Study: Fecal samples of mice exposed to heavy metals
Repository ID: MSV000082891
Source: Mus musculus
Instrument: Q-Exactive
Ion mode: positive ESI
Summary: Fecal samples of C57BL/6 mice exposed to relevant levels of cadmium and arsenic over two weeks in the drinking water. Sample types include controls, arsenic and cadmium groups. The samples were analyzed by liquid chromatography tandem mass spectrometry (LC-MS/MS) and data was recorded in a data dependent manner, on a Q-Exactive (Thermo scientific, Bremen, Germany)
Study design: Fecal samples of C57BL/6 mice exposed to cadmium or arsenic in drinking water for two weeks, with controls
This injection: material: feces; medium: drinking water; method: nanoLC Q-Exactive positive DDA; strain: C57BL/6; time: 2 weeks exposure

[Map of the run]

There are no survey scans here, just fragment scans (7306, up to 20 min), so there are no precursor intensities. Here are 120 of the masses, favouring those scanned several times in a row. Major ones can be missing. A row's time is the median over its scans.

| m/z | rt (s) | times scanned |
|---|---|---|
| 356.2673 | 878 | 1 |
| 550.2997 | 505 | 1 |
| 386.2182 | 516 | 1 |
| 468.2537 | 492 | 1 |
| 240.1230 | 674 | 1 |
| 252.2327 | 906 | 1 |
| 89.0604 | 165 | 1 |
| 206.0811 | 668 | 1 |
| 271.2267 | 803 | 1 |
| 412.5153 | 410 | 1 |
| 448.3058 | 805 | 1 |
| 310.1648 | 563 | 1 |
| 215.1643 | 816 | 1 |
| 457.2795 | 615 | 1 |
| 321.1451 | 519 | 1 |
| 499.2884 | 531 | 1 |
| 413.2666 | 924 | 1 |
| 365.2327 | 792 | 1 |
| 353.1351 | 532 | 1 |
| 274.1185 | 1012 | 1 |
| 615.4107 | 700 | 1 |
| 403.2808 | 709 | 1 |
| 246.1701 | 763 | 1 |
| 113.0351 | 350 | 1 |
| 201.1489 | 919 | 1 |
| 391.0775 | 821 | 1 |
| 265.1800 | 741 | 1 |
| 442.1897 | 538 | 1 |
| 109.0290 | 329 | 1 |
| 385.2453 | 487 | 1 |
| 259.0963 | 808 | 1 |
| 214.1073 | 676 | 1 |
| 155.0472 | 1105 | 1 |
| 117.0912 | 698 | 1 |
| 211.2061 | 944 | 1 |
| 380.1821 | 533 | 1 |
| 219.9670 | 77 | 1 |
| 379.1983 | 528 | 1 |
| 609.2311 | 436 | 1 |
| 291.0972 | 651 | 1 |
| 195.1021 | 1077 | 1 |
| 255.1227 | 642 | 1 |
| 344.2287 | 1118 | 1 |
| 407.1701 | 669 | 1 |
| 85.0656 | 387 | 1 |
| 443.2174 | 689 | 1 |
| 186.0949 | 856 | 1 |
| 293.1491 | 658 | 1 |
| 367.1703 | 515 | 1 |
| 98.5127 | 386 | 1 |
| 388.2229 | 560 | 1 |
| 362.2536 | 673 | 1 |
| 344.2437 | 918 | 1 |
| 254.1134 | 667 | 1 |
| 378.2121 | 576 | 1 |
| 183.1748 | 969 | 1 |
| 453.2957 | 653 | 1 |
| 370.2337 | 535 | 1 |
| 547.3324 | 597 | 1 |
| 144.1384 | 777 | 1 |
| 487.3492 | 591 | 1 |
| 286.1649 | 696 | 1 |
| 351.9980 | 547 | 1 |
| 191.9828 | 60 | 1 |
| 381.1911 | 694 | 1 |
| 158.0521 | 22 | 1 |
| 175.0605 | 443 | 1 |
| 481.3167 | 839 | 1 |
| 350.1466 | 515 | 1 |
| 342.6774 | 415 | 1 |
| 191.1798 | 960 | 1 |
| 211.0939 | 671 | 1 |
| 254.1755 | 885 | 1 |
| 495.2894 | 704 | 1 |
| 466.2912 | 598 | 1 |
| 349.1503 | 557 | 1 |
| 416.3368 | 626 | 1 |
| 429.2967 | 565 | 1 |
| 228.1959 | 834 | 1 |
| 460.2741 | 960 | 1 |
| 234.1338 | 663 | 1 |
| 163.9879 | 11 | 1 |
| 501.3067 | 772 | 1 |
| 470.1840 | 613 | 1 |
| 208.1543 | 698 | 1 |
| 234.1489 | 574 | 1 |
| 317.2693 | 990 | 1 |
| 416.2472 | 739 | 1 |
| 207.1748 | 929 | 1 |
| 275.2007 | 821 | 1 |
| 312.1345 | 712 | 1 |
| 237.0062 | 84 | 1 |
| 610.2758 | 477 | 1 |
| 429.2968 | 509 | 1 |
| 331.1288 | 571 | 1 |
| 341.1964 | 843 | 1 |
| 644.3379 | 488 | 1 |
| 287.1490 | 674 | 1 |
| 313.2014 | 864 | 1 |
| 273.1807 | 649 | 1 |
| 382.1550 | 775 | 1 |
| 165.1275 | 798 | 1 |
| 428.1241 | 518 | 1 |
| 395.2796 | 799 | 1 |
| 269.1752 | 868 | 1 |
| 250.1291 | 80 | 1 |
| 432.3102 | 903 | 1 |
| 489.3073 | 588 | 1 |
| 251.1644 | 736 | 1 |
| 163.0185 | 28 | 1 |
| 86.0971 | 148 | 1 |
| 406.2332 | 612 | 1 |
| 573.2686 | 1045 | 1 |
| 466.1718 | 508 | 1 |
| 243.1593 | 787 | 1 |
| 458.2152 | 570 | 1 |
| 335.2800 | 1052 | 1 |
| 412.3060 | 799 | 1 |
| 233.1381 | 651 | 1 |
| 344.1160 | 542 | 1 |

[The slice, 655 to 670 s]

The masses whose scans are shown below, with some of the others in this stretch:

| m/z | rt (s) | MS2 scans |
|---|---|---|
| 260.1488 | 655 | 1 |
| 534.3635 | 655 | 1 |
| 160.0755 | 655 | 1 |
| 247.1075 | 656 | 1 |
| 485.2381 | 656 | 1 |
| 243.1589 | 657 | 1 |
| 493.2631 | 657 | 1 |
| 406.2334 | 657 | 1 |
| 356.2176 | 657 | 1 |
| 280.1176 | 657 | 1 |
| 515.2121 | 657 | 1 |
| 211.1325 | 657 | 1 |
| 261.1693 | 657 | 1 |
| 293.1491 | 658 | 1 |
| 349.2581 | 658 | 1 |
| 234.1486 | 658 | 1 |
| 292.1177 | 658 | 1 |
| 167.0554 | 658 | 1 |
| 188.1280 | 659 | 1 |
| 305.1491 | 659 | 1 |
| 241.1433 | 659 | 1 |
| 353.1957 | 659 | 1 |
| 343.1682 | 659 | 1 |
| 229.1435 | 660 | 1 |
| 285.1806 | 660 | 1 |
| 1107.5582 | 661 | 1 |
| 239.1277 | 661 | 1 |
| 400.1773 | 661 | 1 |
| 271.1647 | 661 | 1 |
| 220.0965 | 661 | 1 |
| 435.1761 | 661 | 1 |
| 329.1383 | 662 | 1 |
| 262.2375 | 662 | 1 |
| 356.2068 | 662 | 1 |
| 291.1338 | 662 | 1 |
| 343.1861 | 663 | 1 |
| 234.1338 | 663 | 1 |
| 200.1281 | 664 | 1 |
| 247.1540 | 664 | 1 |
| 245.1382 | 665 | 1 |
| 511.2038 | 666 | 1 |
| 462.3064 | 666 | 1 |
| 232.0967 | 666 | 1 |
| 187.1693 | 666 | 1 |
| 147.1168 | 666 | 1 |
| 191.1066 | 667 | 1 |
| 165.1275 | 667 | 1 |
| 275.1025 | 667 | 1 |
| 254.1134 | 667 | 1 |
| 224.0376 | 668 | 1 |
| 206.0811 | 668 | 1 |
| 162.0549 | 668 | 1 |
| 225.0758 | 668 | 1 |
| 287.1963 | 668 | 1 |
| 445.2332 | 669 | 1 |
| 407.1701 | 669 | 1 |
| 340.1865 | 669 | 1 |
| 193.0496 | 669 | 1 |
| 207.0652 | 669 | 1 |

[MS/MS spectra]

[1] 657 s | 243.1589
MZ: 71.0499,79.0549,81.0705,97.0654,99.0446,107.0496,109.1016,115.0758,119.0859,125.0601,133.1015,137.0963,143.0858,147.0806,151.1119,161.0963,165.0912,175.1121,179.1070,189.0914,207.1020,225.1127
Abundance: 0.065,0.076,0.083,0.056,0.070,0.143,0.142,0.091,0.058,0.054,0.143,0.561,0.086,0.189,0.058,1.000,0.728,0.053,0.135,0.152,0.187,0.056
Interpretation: Ion C13H23O4+, likely [M+H]+ of C13H22O4; structure open. Estimated probability 0.76.
Peak assignments:
- 179.1070 = C11H15O2+
- 175.1121 = C12H15O+
- 165.0912 = C10H13O2+
- 161.0963 = C11H13O+
- 151.1119 = C10H15O+
- 147.0806 = C10H11O+
- 143.0858 = C11H11+
- 137.0963 = C9H13O+
- 133.1015 = C10H13+
- 125.0601 = C7H9O2+
- 119.0859 = C9H11+
- 115.0758 = C6H11O2+
- 109.1016 = C8H13+
- 107.0496 = C7H7O+
- 99.0446 = C5H7O2+
- 97.0654 = C6H9O+
- 81.0705 = C6H9+
- 79.0549 = C6H7+
- 71.0499 = C4H7O+

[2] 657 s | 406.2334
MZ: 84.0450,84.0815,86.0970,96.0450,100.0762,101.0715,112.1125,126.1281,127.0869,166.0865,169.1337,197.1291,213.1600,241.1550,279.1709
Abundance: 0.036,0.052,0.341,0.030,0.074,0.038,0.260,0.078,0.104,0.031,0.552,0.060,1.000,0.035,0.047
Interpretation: Ion C21H32N3O5+, likely [M+H]+ of C21H31N3O5; structure open. Estimated probability 0.96.
Peak assignments:
- 279.1709 = C15H23N2O3+
- 213.1600 = C11H21N2O2+
- 197.1291 = C10H17N2O2+
- 169.1337 = C9H17N2O+
- 127.0869 = C6H11N2O+
- 126.1281 = C8H16N+
- 112.1125 = C7H14N+
- 100.0762 = C5H10NO+
- 86.0970 = C5H12N+
- 84.0815 = C5H10N+

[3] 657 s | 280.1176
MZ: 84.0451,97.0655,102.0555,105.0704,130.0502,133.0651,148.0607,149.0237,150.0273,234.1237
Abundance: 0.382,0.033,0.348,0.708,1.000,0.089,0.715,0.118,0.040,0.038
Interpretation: [M+H]+ of C14H17NO5; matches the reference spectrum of O=C(O)CCC(NC(=O)CCc1ccccc1)C(=O)O. A positional isomer or stereoisomer could give the same spectrum.
Peak assignments:
- 148.0607 = C5H10NO4+ from *NC(CCC(=O)O)C(=O)O
- 133.0651 = C9H9O+ from *C(=O)CCc1ccccc1
- 130.0502 = C5H8NO3+
- 105.0704 = C8H9+ from *CCc1ccccc1
- 102.0555 = C4H8NO2+
- 84.0451 = C4H6NO+

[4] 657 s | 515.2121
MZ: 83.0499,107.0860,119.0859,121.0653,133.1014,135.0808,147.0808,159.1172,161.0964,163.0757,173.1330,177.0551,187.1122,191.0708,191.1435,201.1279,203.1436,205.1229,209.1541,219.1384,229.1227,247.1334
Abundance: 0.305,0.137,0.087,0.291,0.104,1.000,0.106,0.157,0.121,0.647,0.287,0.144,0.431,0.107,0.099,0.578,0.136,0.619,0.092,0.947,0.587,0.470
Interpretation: Ion formula probably C24H35O12+. Estimated probability 0.63.
Peak assignments:
- 247.1334 = C15H19O3+
- 229.1227 = C15H17O2+
- 219.1384 = C14H19O2+
- 209.1541 = C13H21O2+
- 205.1229 = C13H17O2+
- 203.1436 = C14H19O+
- 201.1279 = C14H17O+
- 191.1435 = C13H19O+
- 191.0708 = C11H11O3+
- 187.1122 = C13H15O+
- 177.0551 = C10H9O3+
- 173.1330 = C13H17+
- 163.0757 = C10H11O2+
- 161.0964 = C11H13O+
- 159.1172 = C12H15+
- 147.0808 = C10H11O+
- 135.0808 = C9H11O+
- 133.1014 = C10H13+
- 121.0653 = C8H9O+
- 119.0859 = C9H11+
- 107.0860 = C8H11+
- 83.0499 = C5H7O+

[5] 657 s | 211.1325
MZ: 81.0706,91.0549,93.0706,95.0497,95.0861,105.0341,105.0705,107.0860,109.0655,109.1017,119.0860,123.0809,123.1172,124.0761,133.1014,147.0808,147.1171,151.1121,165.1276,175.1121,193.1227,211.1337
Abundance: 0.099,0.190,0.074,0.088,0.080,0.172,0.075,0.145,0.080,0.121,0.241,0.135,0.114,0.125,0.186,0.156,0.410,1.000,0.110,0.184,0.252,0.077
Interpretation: Ion C12H19O3+, likely [M+H]+ of C12H18O3; structure open. Estimated probability 0.83.
Peak assignments:
- 211.1337 = C12H19O3+ (precursor)
- 193.1227 = C12H17O2+
- 175.1121 = C12H15O+
- 165.1276 = C11H17O+
- 151.1121 = C10H15O+
- 147.1171 = C11H15+
- 147.0808 = C10H11O+
- 133.1014 = C10H13+
- 123.1172 = C9H15+
- 123.0809 = C8H11O+
- 119.0860 = C9H11+
- 109.1017 = C8H13+
- 109.0655 = C7H9O+
- 107.0860 = C8H11+
- 105.0705 = C8H9+
- 105.0341 = C7H5O+
- 95.0861 = C7H11+
- 95.0497 = C6H7O+
- 93.0706 = C7H9+
- 91.0549 = C7H7+
- 81.0706 = C6H9+

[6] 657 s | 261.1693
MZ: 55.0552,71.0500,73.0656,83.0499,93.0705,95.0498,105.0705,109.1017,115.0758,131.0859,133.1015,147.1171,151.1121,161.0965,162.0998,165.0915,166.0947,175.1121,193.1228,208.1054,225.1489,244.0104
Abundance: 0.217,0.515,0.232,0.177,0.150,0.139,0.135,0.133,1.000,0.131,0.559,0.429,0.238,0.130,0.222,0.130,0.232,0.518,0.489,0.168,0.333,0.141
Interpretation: Ion C13H25O5+, likely [M+H]+ of C13H24O5; structure open. Estimated probability 0.80.
Peak assignments:
- 225.1489 = C13H21O3+
- 193.1228 = C12H17O2+
- 175.1121 = C12H15O+
- 165.0915 = C10H13O2+
- 161.0965 = C11H13O+
- 151.1121 = C10H15O+
- 147.1171 = C11H15+
- 133.1015 = C10H13+
- 131.0859 = C10H11+
- 115.0758 = C6H11O2+
- 109.1017 = C8H13+
- 105.0705 = C8H9+
- 95.0498 = C6H7O+
- 93.0705 = C7H9+
- 83.0499 = C5H7O+
- 73.0656 = C4H9O+
- 71.0500 = C4H7O+
- 55.0552 = C4H7+

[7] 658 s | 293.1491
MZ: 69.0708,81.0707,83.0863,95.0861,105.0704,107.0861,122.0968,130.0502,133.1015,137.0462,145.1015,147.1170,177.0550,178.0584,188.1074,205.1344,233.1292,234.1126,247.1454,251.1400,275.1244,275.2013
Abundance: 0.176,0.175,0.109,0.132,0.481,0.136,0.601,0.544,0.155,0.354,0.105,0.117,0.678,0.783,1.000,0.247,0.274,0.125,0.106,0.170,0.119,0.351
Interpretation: Ion formula probably C15H21N2O4+. This spectrum alone may not be enough to confirm it. Estimated probability 0.68.
Peak assignments:
- 251.1400 = C13H19N2O3+
- 247.1454 = C14H19N2O2+
- 234.1126 = C13H16NO3+
- 233.1292 = C13H17N2O2+
- 205.1344 = C12H17N2O+
- 188.1074 = C12H14NO+
- 177.0550 = C10H9O3+
- 147.1170 = C11H15+
- 145.1015 = C11H13+
- 133.1015 = C10H13+
- 130.0502 = C5H8NO3+
- 122.0968 = C8H12N+
- 107.0861 = C8H11+
- 105.0704 = C8H9+
- 95.0861 = C7H11+
- 83.0863 = C6H11+
- 81.0707 = C6H9+
- 69.0708 = C5H9+
Possible structures for C15H20N2O4 [M+H]+ (probability):
- COC(=O)C(Cc1ccccc1)NC(=O)C(C)NC(C)=O (in silico) (0.15)
- none of these (0.85)

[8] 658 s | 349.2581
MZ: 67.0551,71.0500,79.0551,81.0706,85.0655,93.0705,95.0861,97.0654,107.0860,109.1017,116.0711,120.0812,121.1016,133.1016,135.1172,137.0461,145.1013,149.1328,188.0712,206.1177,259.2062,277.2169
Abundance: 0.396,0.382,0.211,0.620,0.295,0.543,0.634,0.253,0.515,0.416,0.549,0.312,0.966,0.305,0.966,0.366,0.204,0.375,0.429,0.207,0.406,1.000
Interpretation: Fragments with one fitting formula: 149.1328 C11H17+, 145.1013 C11H13+, 135.1172 C10H15+, 133.1016 C10H13+, 121.1016 C9H13+, 120.0812 C8H10N+, 116.0711 C5H10NO2+, 109.1017 C8H13+, 107.0860 C8H11+, 97.0654 C6H9O+, 95.0861 C7H11+, 93.0705 C7H9+, 85.0655 C5H9O+, 81.0706 C6H9+, 79.0551 C6H7+, 71.0500 C4H7O+, 67.0551 C5H7+. Possible markers: 120.0812 (phenylalanine immonium).

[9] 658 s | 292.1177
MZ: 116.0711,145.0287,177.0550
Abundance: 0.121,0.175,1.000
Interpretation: The ion is C15H18NO5+. Estimated probability 0.99.
Peak assignments:
- 177.0550 = C10H9O3+
- 145.0287 = C9H5O2+
- 116.0711 = C5H10NO2+
Possible structures for C15H17NO5 [M+H]+ (probability):
- COc1cc(C=CC(=O)N2CCCC2C(=O)O)ccc1O (0.21)
- COc1cc(C=CC(=O)O)ccc1OC(=O)C1CCCN1 (0.05)
- none of these (0.74)

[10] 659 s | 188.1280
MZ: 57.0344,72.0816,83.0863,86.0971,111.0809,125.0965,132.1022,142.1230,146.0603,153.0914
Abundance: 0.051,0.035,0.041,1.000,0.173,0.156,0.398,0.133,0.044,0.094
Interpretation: The ion is C9H18NO3+. Estimated probability 1.00.
Peak assignments:
- 153.0914 = C9H13O2+
- 142.1230 = C8H16NO+
- 132.1022 = C6H14NO2+
- 125.0965 = C8H13O+
- 111.0809 = C7H11O+
- 86.0971 = C5H12N+
- 83.0863 = C6H11+
- 57.0344 = C3H5O+

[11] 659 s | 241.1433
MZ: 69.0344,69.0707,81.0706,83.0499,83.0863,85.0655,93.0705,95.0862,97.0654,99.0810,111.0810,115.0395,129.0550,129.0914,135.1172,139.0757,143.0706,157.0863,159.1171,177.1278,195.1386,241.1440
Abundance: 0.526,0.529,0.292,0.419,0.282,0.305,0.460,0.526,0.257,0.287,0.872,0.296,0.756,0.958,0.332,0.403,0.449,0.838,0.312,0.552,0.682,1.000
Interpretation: Ion C13H21O4+, likely [M+H]+ of C13H20O4; structure open. Estimated probability 0.90.
Peak assignments:
- 241.1440 = C13H21O4+ (precursor)
- 195.1386 = C12H19O2+
- 177.1278 = C12H17O+
- 159.1171 = C12H15+
- 157.0863 = C8H13O3+
- 143.0706 = C7H11O3+
- 139.0757 = C8H11O2+
- 135.1172 = C10H15+
- 129.0914 = C7H13O2+
- 129.0550 = C6H9O3+
- 115.0395 = C5H7O3+
- 111.0810 = C7H11O+
- 99.0810 = C6H11O+
- 97.0654 = C6H9O+
- 95.0862 = C7H11+
- 93.0705 = C7H9+
- 85.0655 = C5H9O+
- 83.0863 = C6H11+
- 83.0499 = C5H7O+
- 81.0706 = C6H9+
- 69.0707 = C5H9+
- 69.0344 = C4H5O+

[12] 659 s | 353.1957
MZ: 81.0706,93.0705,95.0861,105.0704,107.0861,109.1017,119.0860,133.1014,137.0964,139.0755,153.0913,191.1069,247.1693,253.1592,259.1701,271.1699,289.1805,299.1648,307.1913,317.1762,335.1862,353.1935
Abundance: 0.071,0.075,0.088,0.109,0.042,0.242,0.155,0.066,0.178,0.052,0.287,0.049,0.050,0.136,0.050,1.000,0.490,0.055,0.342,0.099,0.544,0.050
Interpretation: The ion is C19H29O6+. Estimated probability 0.93.
Peak assignments:
- 353.1935 = C19H29O6+ (precursor)
- 335.1862 = C19H27O5+
- 317.1762 = C19H25O4+
- 307.1913 = C18H27O4+
- 299.1648 = C19H23O3+
- 289.1805 = C18H25O3+
- 271.1699 = C18H23O2+
- 259.1701 = C17H23O2+
- 253.1592 = C18H21O+
- 247.1693 = C16H23O2+
- 191.1069 = C12H15O2+
- 153.0913 = C9H13O2+
- 139.0755 = C8H11O2+
- 137.0964 = C9H13O+
- 133.1014 = C10H13+
- 119.0860 = C9H11+
- 109.1017 = C8H13+
- 107.0861 = C8H11+
- 105.0704 = C8H9+
- 95.0861 = C7H11+
- 93.0705 = C7H9+
- 81.0706 = C6H9+

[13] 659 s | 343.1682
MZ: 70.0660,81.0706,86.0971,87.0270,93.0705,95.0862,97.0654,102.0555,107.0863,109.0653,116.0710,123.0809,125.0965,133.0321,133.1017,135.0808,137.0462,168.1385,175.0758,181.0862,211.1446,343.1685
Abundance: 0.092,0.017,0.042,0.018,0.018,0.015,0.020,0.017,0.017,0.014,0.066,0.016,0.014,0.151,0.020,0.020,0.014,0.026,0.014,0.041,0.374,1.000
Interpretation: Fragments with one fitting formula: 133.1017 C10H13+, 116.0710 C5H10NO2+, 97.0654 C6H9O+, 86.0971 C5H12N+, 70.0660 C4H8N+. Possible markers: 70.0660 (proline immonium). Tentative formulas, best first: C16H27N2O4S+ 0.21.

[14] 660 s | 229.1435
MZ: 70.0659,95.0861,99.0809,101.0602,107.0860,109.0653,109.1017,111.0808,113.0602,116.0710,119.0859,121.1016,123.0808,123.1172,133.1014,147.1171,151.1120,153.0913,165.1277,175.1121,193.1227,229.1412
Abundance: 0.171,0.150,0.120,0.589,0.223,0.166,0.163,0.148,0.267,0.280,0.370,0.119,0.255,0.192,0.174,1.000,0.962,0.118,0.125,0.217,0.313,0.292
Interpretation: C12H21O4+ fits the precursor's mass; [M+H]+ of C12H20O4. Structure not assigned.
Peak assignments:
- 193.1227 = C12H17O2+
- 175.1121 = C12H15O+
- 165.1277 = C11H17O+
- 153.0913 = C9H13O2+
- 151.1120 = C10H15O+
- 147.1171 = C11H15+
- 133.1014 = C10H13+
- 123.1172 = C9H15+
- 123.0808 = C8H11O+
- 121.1016 = C9H13+
- 119.0859 = C9H11+
- 113.0602 = C6H9O2+
- 111.0808 = C7H11O+
- 109.1017 = C8H13+
- 109.0653 = C7H9O+
- 107.0860 = C8H11+
- 101.0602 = C5H9O2+
- 99.0809 = C6H11O+
- 95.0861 = C7H11+

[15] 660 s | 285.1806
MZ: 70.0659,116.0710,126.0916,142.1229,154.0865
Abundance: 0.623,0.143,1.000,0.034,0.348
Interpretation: Ion C14H25N2O4+, likely [M+H]+ of C14H24N2O4; structure open. Estimated probability 0.99.
Peak assignments:
- 154.0865 = C8H12NO2+
- 126.0916 = C7H12NO+
- 116.0710 = C5H10NO2+
- 70.0659 = C4H8N+
Possible structures for C14H24N2O4 [M+H]+ (probability):
- CCC(=O)NC(C(=O)N1CCCC1C(=O)O)C(C)CC (in silico) (0.09)
- CCC(=O)NC(CC(C)C)C(=O)N1CCCC1C(=O)O (in silico) (0.04)
- none of these (0.87)

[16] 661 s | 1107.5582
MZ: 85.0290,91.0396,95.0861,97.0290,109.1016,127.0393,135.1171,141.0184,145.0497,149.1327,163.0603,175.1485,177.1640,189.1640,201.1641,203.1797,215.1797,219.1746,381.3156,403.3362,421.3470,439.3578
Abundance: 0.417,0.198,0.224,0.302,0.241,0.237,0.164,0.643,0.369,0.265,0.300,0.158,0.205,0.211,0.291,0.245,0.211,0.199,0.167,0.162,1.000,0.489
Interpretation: Tentatively CC1(C)CC2C3=CCC4C5(C)CCC(OC6OC(C(=O)O)C(O)C(O)C6OC6OC(CO)C(O)C(O)C6OC6OC(CO)C(O)C(O)C6O)C(C)(CO)C5CCC4(C)C3(C)CCC2(C)C(OC2OCC(O)C(O)C2O)C1O or a related isomer (C53H86O24, [M+H]+). Estimated probability 0.53.
Peak assignments:
- 439.3578 = C30H47O2+
- 421.3470 = C30H45O+
- 403.3362 = C30H43+
- 381.3156 = C27H41O+
- 219.1746 = C15H23O+
- 215.1797 = C16H23+
- 203.1797 = C15H23+
- 201.1641 = C15H21+
- 189.1640 = C14H21+
- 177.1640 = C13H21+
- 175.1485 = C13H19+
- 163.0603 = C6H11O5+
- 149.1327 = C11H17+
- 145.0497 = C6H9O4+
- 141.0184 = C6H5O4+
- 135.1171 = C10H15+
- 127.0393 = C6H7O3+
- 109.1016 = C8H13+
- 97.0290 = C5H5O2+
- 95.0861 = C7H11+
- 91.0396 = C3H7O3+
- 85.0290 = C4H5O2+

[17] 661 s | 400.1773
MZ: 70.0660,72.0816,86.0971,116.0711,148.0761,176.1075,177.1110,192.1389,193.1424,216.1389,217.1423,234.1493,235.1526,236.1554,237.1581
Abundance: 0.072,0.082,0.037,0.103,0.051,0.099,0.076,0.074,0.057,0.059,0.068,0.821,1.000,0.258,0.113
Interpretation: Fragments with one fitting formula: 116.0711 C5H10NO2+, 72.0816 C4H10N+, 70.0660 C4H8N+.

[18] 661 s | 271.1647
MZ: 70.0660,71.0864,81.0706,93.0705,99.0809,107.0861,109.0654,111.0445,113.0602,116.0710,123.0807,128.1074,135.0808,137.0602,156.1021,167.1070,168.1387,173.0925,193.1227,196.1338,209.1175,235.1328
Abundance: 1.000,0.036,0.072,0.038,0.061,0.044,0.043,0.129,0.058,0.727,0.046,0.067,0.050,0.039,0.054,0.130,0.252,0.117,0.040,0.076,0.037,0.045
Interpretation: Ion formula probably C13H23N2O4+. This ion alone may not settle the call. Estimated probability 0.58.
Peak assignments:
- 196.1338 = C11H18NO2+
- 173.0925 = C7H13N2O3+
- 168.1387 = C10H18NO+
- 167.1070 = C10H15O2+
- 156.1021 = C8H14NO2+
- 135.0808 = C9H11O+
- 128.1074 = C7H14NO+
- 123.0807 = C8H11O+
- 116.0710 = C5H10NO2+
- 113.0602 = C6H9O2+
- 111.0445 = C6H7O2+
- 109.0654 = C7H9O+
- 107.0861 = C8H11+
- 99.0809 = C6H11O+
- 81.0706 = C6H9+
- 70.0660 = C4H8N+

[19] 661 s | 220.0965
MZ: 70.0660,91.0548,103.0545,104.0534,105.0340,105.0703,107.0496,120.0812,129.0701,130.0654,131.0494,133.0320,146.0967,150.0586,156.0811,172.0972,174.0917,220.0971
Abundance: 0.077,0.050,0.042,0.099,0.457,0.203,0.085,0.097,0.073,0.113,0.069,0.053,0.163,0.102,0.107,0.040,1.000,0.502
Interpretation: The ion is C12H14NO3+. Estimated probability 0.98.
Peak assignments:
- 220.0971 = C12H14NO3+ (precursor)
- 174.0917 = C11H12NO+
- 156.0811 = C11H10N+
- 146.0967 = C10H12N+
- 131.0494 = C9H7O+
- 130.0654 = C9H8N+
- 129.0701 = C10H9+
- 120.0812 = C8H10N+
- 107.0496 = C7H7O+
- 105.0703 = C8H9+
- 105.0340 = C7H5O+
- 103.0545 = C8H7+
- 91.0548 = C7H7+
- 70.0660 = C4H8N+

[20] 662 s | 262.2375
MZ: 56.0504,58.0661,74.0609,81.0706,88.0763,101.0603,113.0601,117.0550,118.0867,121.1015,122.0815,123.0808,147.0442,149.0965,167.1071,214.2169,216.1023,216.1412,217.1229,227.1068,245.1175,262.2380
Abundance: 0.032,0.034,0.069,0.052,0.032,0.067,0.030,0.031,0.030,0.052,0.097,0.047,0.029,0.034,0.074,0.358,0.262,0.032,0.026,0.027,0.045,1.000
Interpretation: Ion formula probably C14H32NO3+. Estimated probability 0.68.
Peak assignments:
- 262.2380 = C14H32NO3+ (precursor)
- 214.2169 = C13H28NO+
- 123.0808 = C8H11O+
- 122.0815 = C4H12NO3+
- 121.1015 = C9H13+
- 118.0867 = C5H12NO2+
- 117.0550 = C5H9O3+
- 113.0601 = C6H9O2+
- 101.0603 = C5H9O2+
- 88.0763 = C4H10NO+
- 81.0706 = C6H9+
- 74.0609 = C3H8NO+
- 58.0661 = C3H8N+
- 56.0504 = C3H6N+
Possible structures for C14H28O3 [M+NH4]+ (probability):
- hydroxytetradecanoate, CCCCCCCCCCCC(O)CC(=O)O (0.10)
- methyl (6S)-6-hydroxytridecanoate, CCCCCCCC(O)CCCCC(=O)OC (0.06)
- 2-hydroxymyristate, CCCCCCCCCCCCC(O)C(=O)O (0.04)
- none of these (0.80)

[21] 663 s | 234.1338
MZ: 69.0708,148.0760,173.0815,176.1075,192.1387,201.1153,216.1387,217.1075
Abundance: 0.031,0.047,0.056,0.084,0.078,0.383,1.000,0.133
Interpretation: The ion is C10H20NO5+. This scan alone may not settle the call. Much of the strong signal is not assigned to this ion.

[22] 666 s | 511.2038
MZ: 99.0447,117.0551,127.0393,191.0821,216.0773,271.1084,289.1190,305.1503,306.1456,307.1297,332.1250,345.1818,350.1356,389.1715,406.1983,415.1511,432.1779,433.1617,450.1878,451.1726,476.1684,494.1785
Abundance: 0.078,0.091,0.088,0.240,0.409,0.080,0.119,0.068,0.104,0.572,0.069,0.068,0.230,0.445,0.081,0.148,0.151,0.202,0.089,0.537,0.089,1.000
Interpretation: Neutral losses: NH3 to 494.1785. Tentative formulas, best first: C22H31N4O10+ 0.63; C23H35N4O5S2+ 0.11. Under C22H31N4O10+: fragments: 494.1785 C22H28N3O10+, 476.1684 C22H26N3O9+, 451.1726 C21H27N2O9+, 450.1878 C21H28N3O8+, 433.1617 C21H25N2O8+, 432.1779 C21H26N3O7+, 415.1511 C21H23N2O7+, 406.1983 C20H28N3O6+, 389.1715 C20H25N2O6+, 350.1356 C16H20N3O6+, 345.1818 C19H25N2O4+, 332.1250 C16H18N3O5+, 307.1297 C15H19N2O5+, 306.1456 C15H20N3O4+, 305.1503 C16H21N2O4+, 289.1190 C15H17N2O4+, 271.1084 C15H15N2O3+, 216.0773 C11H10N3O2+, 191.0821 C10H11N2O2+, 127.0393 C6H7O3+, 117.0551 C5H9O3+, 99.0447 C5H7O2+.

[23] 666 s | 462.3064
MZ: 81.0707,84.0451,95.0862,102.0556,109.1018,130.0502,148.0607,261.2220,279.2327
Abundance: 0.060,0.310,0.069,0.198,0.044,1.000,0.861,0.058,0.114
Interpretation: Ion C23H44NO8+, likely [M+H]+ of C23H43NO8; structure open. Estimated probability 0.79.
Peak assignments:
- 279.2327 = C18H31O2+
- 148.0607 = C5H10NO4+
- 130.0502 = C5H8NO3+
- 109.1018 = C8H13+
- 102.0556 = C4H8NO2+
- 95.0862 = C7H11+
- 84.0451 = C4H6NO+
- 81.0707 = C6H9+
Possible structures for C23H43NO8 [M+H]+ (probability):
- O=C(O)CCC(NC(=O)CCCCCCCC(O)C(O)CCCCCCCCO)C(=O)O (in silico) (0.15)
- none of these (0.85)

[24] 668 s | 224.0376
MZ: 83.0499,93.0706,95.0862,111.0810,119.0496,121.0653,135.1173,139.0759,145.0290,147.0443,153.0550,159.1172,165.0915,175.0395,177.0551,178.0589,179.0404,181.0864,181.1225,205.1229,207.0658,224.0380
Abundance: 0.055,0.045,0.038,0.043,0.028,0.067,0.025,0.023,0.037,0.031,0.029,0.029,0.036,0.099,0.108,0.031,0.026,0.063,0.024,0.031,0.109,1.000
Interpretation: Fragments with one fitting formula: 93.0706 C7H9+, 83.0499 C5H7O+.

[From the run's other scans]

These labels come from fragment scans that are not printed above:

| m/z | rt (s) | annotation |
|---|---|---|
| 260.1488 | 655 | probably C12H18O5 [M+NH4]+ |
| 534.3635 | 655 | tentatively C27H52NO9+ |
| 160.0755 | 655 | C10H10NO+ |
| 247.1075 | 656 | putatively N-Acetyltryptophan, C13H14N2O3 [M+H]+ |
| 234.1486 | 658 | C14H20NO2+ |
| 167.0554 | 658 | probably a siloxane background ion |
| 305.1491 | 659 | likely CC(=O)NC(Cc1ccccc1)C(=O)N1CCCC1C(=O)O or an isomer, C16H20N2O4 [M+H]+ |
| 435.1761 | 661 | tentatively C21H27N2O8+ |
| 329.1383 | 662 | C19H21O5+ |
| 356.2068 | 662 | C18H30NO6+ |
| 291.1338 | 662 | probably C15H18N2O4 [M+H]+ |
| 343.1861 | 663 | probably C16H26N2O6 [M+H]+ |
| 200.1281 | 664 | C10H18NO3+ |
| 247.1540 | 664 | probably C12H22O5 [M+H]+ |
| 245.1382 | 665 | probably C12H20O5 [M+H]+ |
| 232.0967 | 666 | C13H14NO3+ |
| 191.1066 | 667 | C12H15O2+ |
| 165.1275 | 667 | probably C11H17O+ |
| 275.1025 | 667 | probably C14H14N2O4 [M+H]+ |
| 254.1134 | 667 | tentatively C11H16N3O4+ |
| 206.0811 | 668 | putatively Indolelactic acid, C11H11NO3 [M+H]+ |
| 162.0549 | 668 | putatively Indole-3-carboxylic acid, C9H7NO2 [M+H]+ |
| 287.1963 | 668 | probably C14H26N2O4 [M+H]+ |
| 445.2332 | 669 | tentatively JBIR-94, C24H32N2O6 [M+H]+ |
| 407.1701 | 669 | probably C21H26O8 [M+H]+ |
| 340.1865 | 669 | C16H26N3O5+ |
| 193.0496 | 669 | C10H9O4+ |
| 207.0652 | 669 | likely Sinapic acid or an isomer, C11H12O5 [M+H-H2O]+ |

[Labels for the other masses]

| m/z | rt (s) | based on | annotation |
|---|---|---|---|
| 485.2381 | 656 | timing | probably [2M+H]+ of the molecule that gives 260.1488 (C12H18O5) |
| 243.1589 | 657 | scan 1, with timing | probably [M+H-H2O]+ of the molecule that gives 261.1693 (C13H24O5) |
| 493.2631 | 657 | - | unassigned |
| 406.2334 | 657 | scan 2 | probably C21H31N3O5 [M+H]+ |
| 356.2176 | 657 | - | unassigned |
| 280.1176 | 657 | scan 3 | putatively O=C(O)CCC(NC(=O)CCc1ccccc1)C(=O)O, C14H17NO5 [M+H]+ |
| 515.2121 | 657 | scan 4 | tentatively C24H35O12+ |
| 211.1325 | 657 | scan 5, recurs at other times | probably C12H18O3 [M+H]+ (perhaps background, or a peak's tail) |
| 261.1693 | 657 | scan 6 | probably C13H24O5 [M+H]+ |
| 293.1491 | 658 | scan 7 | tentatively C15H21N2O4+ |
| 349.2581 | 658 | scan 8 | unassigned |
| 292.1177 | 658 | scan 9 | C15H18NO5+ |
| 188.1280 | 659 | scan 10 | C9H18NO3+ |
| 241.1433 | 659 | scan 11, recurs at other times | probably C13H20O4 [M+H]+ (perhaps background, or a peak's tail) |
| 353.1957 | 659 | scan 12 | C19H29O6+ |
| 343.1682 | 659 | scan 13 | unassigned |
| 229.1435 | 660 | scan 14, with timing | probably [M+H-H2O]+ of the molecule that gives 247.1540 (C12H22O5) |
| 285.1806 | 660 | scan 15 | probably C14H24N2O4 [M+H]+ |
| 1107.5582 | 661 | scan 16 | tentatively CC1(C)CC2C3=CCC4C5(C)CCC(OC6OC(C(=O)O)C(O)C(O)C6OC6OC(CO)C(O)C(O)C6OC6OC(CO)C(O)C(O)C6O)C(C)(CO)C5CCC4(C)C3(C)CCC2(C)C(OC2OCC(O)C(O)C2O)C1O or an isomer, C53H86O24 [M+H]+ |
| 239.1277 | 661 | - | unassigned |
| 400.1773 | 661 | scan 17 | unassigned |
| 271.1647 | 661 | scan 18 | tentatively C13H23N2O4+ |
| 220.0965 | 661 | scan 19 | C12H14NO3+ |
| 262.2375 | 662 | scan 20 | tentatively C14H32NO3+ |
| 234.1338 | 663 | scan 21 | probably C10H20NO5+ (the spectrum may be mixed) |
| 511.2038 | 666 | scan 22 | unassigned |
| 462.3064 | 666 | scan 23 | probably C23H43NO8 [M+H]+ |
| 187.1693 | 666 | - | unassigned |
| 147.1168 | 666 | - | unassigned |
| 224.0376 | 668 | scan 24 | unassigned |
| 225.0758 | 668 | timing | probably [M+H]+ of the molecule that gives 207.0652 (likely Sinapic acid or an isomer) |

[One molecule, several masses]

- At 655 s, 2 masses probably come from one molecule, C12H18O5: 260.1488 [M+NH4]+ and 485.2381 [2M+H]+.
- At 657 s, 2 masses probably come from one molecule, C13H24O5: 261.1693 [M+H]+ and 243.1589 [M+H-H2O]+.
- At 664 s, 2 masses probably come from one molecule, C12H22O5: 247.1540 [M+H]+ and 229.1435 [M+H-H2O]+.
- At 669 s, 2 masses probably come from one molecule, likely Sinapic acid or an isomer (C11H12O5): 207.0652 [M+H-H2O]+ and 225.0758 [M+H]+.